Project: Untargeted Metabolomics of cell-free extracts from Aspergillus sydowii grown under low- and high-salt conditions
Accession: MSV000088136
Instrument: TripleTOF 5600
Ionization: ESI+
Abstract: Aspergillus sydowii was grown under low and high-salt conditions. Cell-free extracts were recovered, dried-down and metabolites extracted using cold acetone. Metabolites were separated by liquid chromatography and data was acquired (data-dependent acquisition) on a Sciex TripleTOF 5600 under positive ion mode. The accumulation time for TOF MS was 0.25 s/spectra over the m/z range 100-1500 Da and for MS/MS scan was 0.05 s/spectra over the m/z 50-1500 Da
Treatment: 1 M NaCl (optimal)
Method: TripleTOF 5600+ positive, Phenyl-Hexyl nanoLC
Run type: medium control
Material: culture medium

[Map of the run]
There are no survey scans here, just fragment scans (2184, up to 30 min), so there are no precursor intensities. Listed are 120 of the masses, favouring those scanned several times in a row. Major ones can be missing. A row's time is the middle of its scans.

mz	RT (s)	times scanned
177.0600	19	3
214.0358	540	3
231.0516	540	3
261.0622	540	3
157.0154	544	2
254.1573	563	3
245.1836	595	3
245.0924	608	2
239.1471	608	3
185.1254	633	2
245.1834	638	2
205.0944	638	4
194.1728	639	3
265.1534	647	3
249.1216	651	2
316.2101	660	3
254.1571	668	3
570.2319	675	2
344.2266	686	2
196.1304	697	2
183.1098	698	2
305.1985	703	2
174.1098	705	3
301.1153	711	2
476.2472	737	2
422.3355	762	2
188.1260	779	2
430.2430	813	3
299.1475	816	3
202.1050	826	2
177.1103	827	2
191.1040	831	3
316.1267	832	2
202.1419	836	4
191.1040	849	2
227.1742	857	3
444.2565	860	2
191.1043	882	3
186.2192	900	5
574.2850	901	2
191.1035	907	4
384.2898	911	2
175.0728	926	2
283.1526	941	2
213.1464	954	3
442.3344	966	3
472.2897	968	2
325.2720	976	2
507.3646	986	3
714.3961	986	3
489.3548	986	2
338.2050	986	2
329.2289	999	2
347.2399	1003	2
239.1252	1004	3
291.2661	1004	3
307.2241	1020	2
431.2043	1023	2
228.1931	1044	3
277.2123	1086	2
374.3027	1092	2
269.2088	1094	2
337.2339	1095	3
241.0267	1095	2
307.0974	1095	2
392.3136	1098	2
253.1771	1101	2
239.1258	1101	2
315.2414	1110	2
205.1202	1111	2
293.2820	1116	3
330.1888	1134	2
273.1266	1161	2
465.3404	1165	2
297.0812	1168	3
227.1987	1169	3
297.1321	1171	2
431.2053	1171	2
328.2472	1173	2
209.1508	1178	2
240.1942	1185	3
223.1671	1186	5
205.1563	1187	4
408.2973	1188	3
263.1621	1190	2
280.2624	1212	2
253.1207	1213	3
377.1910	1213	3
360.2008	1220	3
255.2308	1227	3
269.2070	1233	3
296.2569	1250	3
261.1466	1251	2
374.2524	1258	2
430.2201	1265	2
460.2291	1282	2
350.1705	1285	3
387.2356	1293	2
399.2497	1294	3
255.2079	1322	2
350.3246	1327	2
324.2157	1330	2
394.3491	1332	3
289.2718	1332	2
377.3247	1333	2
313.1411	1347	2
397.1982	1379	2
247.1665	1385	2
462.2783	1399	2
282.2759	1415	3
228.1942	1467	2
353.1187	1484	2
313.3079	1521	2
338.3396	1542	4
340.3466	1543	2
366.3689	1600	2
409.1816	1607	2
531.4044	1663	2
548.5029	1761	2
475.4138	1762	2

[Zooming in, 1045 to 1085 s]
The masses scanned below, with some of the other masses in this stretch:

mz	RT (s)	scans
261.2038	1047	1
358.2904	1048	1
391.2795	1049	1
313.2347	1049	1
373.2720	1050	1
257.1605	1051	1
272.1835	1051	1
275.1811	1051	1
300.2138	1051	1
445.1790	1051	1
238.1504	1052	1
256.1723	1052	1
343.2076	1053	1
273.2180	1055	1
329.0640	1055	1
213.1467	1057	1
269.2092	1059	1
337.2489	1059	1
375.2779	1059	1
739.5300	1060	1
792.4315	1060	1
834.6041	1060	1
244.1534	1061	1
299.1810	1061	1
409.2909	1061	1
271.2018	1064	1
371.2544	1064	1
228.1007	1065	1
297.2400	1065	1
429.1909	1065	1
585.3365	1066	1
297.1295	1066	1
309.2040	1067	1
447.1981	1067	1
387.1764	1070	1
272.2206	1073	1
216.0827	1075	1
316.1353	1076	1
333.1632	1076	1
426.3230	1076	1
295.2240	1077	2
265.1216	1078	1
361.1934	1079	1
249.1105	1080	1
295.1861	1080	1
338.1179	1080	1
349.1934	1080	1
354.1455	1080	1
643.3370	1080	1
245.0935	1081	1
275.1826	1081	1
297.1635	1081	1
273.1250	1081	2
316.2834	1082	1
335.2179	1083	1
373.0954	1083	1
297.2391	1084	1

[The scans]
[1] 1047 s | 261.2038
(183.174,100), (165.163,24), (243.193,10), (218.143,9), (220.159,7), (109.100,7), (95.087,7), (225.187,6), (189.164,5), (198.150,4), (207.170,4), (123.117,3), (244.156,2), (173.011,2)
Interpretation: Ion C14H29O4+, likely [M+H]+ of C14H28O4; structure open.
Peak assignments: 225.187 C14H25O2+ loss of 2 H2O; 189.164 C14H21+; 183.174 C12H23O+ loss of C2H6O3; 165.163 C12H21+; 109.100 C8H13+; 95.087 C7H11+

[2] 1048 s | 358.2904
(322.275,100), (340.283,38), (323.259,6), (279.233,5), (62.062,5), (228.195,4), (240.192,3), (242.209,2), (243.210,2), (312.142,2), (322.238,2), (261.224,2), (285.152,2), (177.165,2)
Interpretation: Ion formula C20H40NO4+; adduct and structure open.
Peak assignments: 340.283 C20H38NO3+ loss of H2O; 323.259 C20H35O3+ loss of H2O + NH3; 322.275 C20H36NO2+ loss of 2 H2O; 279.233 C18H31O2+; 228.195 C13H26NO2+; 62.062 C2H8NO+

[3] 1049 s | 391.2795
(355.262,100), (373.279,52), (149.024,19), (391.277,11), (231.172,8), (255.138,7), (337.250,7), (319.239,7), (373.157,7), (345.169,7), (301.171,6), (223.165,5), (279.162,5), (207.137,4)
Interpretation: Tentative composition C24H39O4+. Class: Steroids and steroid derivatives.
Peak assignments: 373.279 C24H37O3+ loss of H2O; 355.262 C24H35O2+ loss of 2 H2O; 337.250 C24H33O+ loss of 3 H2O; 279.162 C16H23O4+; 207.137 C13H19O2+; 149.024 C8H5O3+

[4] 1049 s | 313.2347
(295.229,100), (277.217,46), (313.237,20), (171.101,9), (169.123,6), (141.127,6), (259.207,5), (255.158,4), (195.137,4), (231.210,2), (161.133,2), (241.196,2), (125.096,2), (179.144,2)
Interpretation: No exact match. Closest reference: FA 18:3;O ([M+H]+ 295.2268), shifted by +18.0106 (+H2O). That gives C18H33O4+. Reads as water added: a hydrated form, or a less dehydrated ion of the same compound. The formula is firmer than the structure.
Peak assignments: 313.237 C18H33O4+ precursor; 295.229 C18H31O3+ loss of H2O; 277.217 C18H29O2+ loss of 2 H2O; 259.207 C18H27O+ loss of 3 H2O; 241.196 C18H25+; 231.210 C17H27+; 179.144 C12H19O+; 169.123 C10H17O2+; 161.133 C12H17+

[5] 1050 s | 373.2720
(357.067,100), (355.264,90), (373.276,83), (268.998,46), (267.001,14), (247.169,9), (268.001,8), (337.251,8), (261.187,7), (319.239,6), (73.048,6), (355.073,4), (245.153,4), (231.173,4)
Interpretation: Tentative composition C24H37O3+.

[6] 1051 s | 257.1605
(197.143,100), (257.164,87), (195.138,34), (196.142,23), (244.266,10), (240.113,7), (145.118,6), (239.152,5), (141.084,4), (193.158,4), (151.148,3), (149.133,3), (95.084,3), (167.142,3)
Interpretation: Neutral losses: C2H4O2 to 197.143. Ranked ion formulas (unconfirmed): C11H21N4O3+ 0.11. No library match.

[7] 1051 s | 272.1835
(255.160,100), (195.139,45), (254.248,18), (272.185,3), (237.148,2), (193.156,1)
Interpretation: Ion C14H26NO4+, likely [M+NH4]+ of C14H22O4; structure open.
Peak assignments: 272.185 C14H26NO4+ precursor; 255.160 C14H23O4+ loss of NH3; 195.139 C12H19O2+ loss of C2H7NO2

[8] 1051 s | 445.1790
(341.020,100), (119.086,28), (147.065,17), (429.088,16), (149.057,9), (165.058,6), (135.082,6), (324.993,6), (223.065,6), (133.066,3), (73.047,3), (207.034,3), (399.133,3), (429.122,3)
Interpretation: Likely siloxane background ion.

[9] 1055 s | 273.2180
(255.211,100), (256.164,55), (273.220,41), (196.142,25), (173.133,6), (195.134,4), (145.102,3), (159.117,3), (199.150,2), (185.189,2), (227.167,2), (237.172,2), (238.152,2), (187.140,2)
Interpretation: Ion formula C19H29O+; adduct and structure open.
Peak assignments: 273.220 C19H29O+ precursor; 255.211 C19H27+ loss of H2O; 173.133 C13H17+

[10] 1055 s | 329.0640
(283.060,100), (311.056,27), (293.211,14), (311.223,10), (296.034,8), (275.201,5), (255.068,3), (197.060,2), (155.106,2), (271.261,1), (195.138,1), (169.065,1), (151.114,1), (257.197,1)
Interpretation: Ion C17H13O7+, likely [M+H]+ of C17H12O7; structure open.
Peak assignments: 311.056 C17H11O6+ loss of H2O; 283.060 C16H11O5+ loss of CH2O2

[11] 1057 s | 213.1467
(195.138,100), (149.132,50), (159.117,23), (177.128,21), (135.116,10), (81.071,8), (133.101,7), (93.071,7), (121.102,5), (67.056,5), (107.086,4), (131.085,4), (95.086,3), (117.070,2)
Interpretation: Ion C12H21O3+, likely [M+H]+ of C12H20O3; structure open.
Peak assignments: 195.138 C12H19O2+ loss of H2O; 177.128 C12H17O+ loss of 2 H2O; 159.117 C12H15+ loss of 3 H2O; 149.132 C11H17+ loss of CH2O2 + H2O; 135.116 C10H15+ loss of C2H6O3; 133.101 C10H13+; 121.102 C9H13+ loss of C3H8O3; 107.086 C8H11+; 93.071 C7H9+; 81.071 C6H9+; 67.056 C5H7+
Possible structures (probability): Dodecanedioic acid, O=C(O)CCCCCCCCCCC(=O)O as [M+H-H2O]+: 17%; oxacyclotridecane-2,9-dione, O=C1CCCCCCC(=O)OCCCC1 as [M+H]+: 5%; not listed: 78%

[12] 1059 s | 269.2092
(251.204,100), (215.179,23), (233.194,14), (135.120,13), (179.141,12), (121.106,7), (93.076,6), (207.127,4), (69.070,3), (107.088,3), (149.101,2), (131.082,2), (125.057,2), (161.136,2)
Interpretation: Ion C16H29O3+, likely [M+H]+ of C16H28O3; structure open.
Peak assignments: 251.204 C16H27O2+ loss of H2O; 215.179 C16H23+ loss of 3 H2O

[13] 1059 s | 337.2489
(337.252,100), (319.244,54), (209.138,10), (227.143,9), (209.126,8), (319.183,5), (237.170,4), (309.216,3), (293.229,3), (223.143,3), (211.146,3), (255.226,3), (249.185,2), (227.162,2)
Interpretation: Tentative composition C24H33O+. This scan alone may not settle the call.
Peak assignments: 337.252 C24H33O+ precursor; 319.244 C24H31+ loss of H2O; 293.229 C22H29+ loss of C2H4O; 227.143 C16H19O+

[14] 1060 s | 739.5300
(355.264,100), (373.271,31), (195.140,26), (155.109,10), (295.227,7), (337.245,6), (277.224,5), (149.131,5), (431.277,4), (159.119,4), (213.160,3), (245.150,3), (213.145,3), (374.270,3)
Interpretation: By mass alone: 155.109 C9H15O2+. Ranked ion formulas (unconfirmed): C39H77N2NaO7P+ 0.11. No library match.

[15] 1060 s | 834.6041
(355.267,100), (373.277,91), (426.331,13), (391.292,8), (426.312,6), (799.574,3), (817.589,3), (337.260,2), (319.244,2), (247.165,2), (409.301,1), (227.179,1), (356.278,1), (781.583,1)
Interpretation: Ion formula C48H84NO10+; adduct and structure open.
Peak assignments: 426.312 C20H44NO8+; 373.277 C24H37O3+; 355.267 C24H35O2+

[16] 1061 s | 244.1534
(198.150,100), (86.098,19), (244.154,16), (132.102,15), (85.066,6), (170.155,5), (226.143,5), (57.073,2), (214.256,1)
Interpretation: Ion formula C12H22NO4+; adduct and structure open. Class: Carboxylic acids and derivatives.
Peak assignments: 244.154 C12H22NO4+ precursor; 226.143 C12H20NO3+ loss of H2O; 198.150 C11H20NO2+ loss of CH2O2; 170.155 C10H20NO+ loss of C2H2O3; 132.102 C6H14NO2+; 86.098 C5H12N+; 85.066 C5H9O+

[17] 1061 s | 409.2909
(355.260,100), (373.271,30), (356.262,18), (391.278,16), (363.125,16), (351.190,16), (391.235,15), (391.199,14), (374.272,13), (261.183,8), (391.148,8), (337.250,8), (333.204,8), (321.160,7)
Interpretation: Ion C24H41O5+, likely [M+H]+ of C24H40O5; structure open.

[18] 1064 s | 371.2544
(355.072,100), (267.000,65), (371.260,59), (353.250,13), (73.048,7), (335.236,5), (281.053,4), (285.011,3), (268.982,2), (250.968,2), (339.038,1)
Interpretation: Tentative composition C24H35O3+. Some main peaks are unassigned, so the spectrum may be mixed.

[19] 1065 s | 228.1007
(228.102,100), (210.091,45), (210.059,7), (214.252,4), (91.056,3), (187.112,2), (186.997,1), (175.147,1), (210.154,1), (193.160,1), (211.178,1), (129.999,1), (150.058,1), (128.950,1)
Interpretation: Neutral losses: H2O to 210.091. Ranked ion formulas (unconfirmed): C14H14NO2+ 0.83. The first would be C14H13NO2 as [M+H]+. Under C14H14NO2+: peaks explained: 210.091 C14H12NO+, 91.056 C7H7+. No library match.

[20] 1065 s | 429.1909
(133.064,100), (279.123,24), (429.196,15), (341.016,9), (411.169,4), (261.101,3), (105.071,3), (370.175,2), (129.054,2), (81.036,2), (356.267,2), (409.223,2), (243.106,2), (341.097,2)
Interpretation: Tentative composition C24H29O7+.
Peak assignments: 429.196 C24H29O7+ precursor; 279.123 C15H19O5+; 133.064 C9H9O+

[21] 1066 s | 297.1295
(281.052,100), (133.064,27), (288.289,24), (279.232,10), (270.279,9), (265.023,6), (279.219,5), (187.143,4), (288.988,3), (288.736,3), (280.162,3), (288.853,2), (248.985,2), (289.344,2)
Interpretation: Likely siloxane background ion.

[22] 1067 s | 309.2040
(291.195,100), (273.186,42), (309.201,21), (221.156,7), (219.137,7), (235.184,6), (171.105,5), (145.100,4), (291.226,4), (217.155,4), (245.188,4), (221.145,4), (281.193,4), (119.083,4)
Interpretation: Ion formula C18H29O4+; adduct and structure open.
Peak assignments: 291.195 C18H27O3+ loss of H2O; 273.186 C18H25O2+ loss of 2 H2O; 221.156 C14H21O2+ loss of C4H8O2; 219.137 C14H19O2+ loss of C4H10O2; 145.100 C11H13+

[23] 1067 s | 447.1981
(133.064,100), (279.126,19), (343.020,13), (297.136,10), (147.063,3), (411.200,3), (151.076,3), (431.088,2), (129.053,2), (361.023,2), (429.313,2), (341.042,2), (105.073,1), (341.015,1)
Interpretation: Ion formula C24H31O8+; adduct and structure open. Class: Benzene and substituted derivatives.
Peak assignments: 297.136 C15H21O6+; 279.126 C15H19O5+; 133.064 C9H9O+

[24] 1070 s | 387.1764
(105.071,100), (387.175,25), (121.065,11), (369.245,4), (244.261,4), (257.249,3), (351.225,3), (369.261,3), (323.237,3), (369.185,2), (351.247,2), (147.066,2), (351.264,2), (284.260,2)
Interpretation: [M+H]+ of C22H26O6; best candidate, uncertain: Cc1ccc(C2OC3COC(c4ccc(C)cc4)OC3C(C(O)CO)O2)cc1. This scan alone may not settle the call.
Peak assignments: 121.065 C8H9O+; 105.071 C8H9+
Possible structures for C22H26O6 [M+H]+ (probability): Cc1ccc(C2OC3COC(c4ccc(C)cc4)OC3C(C(O)CO)O2)cc1: 62%; not listed: 38%

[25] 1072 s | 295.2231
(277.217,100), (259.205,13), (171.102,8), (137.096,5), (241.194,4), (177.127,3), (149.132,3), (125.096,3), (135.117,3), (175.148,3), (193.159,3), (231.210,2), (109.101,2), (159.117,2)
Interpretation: Tentative composition C18H31O3+. Class: Fatty Acyls.
Peak assignments: 277.217 C18H29O2+ loss of H2O; 259.205 C18H27O+ loss of 2 H2O; 241.194 C18H25+ loss of 3 H2O; 171.102 C9H15O3+; 137.096 C9H13O+

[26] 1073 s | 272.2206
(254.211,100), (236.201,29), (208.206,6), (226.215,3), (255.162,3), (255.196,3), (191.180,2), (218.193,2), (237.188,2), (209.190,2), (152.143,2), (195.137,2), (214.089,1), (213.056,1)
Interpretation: Ion C15H30NO3+, likely [M+H]+ of C15H29NO3; structure open.
Peak assignments: 254.211 C15H28NO2+ loss of H2O; 236.201 C15H26NO+ loss of 2 H2O; 208.206 C14H26N+ loss of CH2O2 + H2O

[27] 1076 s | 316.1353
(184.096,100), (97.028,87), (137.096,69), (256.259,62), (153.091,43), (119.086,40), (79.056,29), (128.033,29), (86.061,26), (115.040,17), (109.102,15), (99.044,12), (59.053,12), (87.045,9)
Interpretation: Neutral losses: C5H8O4 to 184.096. By mass alone: 109.102 C8H13+, 87.045 C4H7O2+, 86.061 C4H8NO+, 79.056 C6H7+. Ranked ion formulas (unconfirmed): C14H22NO7+ 0.18; C12H23NNaO7+ 0.17. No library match.

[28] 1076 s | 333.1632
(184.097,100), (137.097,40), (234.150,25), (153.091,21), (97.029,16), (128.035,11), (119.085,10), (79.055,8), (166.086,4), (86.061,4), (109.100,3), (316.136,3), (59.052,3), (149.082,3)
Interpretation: Tentative composition C17H26NaO5+. Another ion of the same compound would help confirm this. Some main peaks are unassigned, so the spectrum may be mixed.

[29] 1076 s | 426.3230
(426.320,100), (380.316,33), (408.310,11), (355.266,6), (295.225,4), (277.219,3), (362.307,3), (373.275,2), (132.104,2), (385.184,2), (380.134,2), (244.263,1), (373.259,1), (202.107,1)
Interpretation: Tentative composition C24H44NO5+.
Peak assignments: 426.320 C24H44NO5+ precursor; 408.310 C24H42NO4+ loss of H2O; 380.316 C23H42NO3+ loss of CH2O2; 373.275 C24H37O3+ loss of 2 H2O + NH3; 362.307 C23H40NO2+ loss of CH2O2 + H2O; 355.266 C24H35O2+; 277.219 C18H29O2+; 244.263 C15H34NO+; 132.104 C6H14NO2+

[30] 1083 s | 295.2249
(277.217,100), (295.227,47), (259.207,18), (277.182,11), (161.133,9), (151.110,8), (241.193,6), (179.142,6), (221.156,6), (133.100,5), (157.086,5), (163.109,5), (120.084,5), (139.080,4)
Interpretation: Ion C18H31O3+, likely [M+H]+ of C18H30O3; structure open.
Peak assignments: 295.227 C18H31O3+ precursor; 277.217 C18H29O2+ loss of H2O; 259.207 C18H27O+ loss of 2 H2O; 221.156 C14H21O2+ loss of C4H10O; 179.142 C12H19O+; 161.133 C12H17+; 157.086 C8H13O3+

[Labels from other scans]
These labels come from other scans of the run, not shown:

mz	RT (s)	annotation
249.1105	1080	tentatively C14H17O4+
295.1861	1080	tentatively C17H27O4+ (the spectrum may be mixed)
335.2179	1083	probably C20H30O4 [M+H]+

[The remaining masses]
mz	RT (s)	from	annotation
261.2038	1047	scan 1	probably C14H28O4 [M+H]+
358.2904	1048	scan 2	C20H40NO4+
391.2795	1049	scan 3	tentatively C24H39O4+
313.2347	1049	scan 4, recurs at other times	C18H33O4+ (perhaps background, or a peak's tail)
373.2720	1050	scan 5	tentatively C24H37O3+
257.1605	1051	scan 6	not assigned
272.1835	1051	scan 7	probably C14H22O4 [M+NH4]+
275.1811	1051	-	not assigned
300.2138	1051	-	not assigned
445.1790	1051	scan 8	probably a siloxane background ion
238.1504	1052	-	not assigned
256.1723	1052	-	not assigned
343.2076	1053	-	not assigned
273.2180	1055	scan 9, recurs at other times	C19H29O+ (perhaps background, or a peak's tail)
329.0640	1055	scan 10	probably C17H12O7 [M+H]+
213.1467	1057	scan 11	probably C12H20O3 [M+H]+
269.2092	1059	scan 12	probably C16H28O3 [M+H]+
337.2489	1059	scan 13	tentatively C24H33O+
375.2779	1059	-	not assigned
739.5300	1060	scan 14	not assigned
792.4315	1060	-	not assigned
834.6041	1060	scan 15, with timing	probably [2M+NH4]+ of the molecule that gives 409.2909 (C24H40O5)
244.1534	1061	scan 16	C12H22NO4+
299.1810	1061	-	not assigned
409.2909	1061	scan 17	probably C24H40O5 [M+H]+
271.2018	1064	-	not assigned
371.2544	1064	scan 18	tentatively C24H35O3+ (the spectrum may be mixed)
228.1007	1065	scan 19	not assigned
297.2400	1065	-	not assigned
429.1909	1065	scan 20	tentatively C24H29O7+
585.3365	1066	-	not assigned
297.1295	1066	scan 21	probably a siloxane background ion
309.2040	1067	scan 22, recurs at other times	C18H29O4+ (perhaps background, or a peak's tail)
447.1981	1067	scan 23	C24H31O8+
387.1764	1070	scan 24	tentatively Cc1ccc(C2OC3COC(c4ccc(C)cc4)OC3C(C(O)CO)O2)cc1, C22H26O6 [M+H]+
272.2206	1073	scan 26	probably C15H29NO3 [M+H]+
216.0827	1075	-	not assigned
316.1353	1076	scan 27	not assigned
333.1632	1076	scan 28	tentatively C17H26NaO5+ (the spectrum may be mixed)
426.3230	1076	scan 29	tentatively C24H44NO5+
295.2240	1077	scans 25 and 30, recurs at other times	probably C18H30O3 [M+H]+ (perhaps background, or a peak's tail)
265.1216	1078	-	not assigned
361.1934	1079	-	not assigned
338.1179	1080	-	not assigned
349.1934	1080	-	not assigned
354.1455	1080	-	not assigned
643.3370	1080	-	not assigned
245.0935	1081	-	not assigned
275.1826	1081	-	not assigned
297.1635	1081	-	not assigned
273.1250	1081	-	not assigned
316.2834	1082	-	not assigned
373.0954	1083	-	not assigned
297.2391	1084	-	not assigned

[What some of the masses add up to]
- At 1061 s, 2 masses probably come from one molecule, C24H40O5: 409.2909 [M+H]+ and 834.6041 [2M+NH4]+.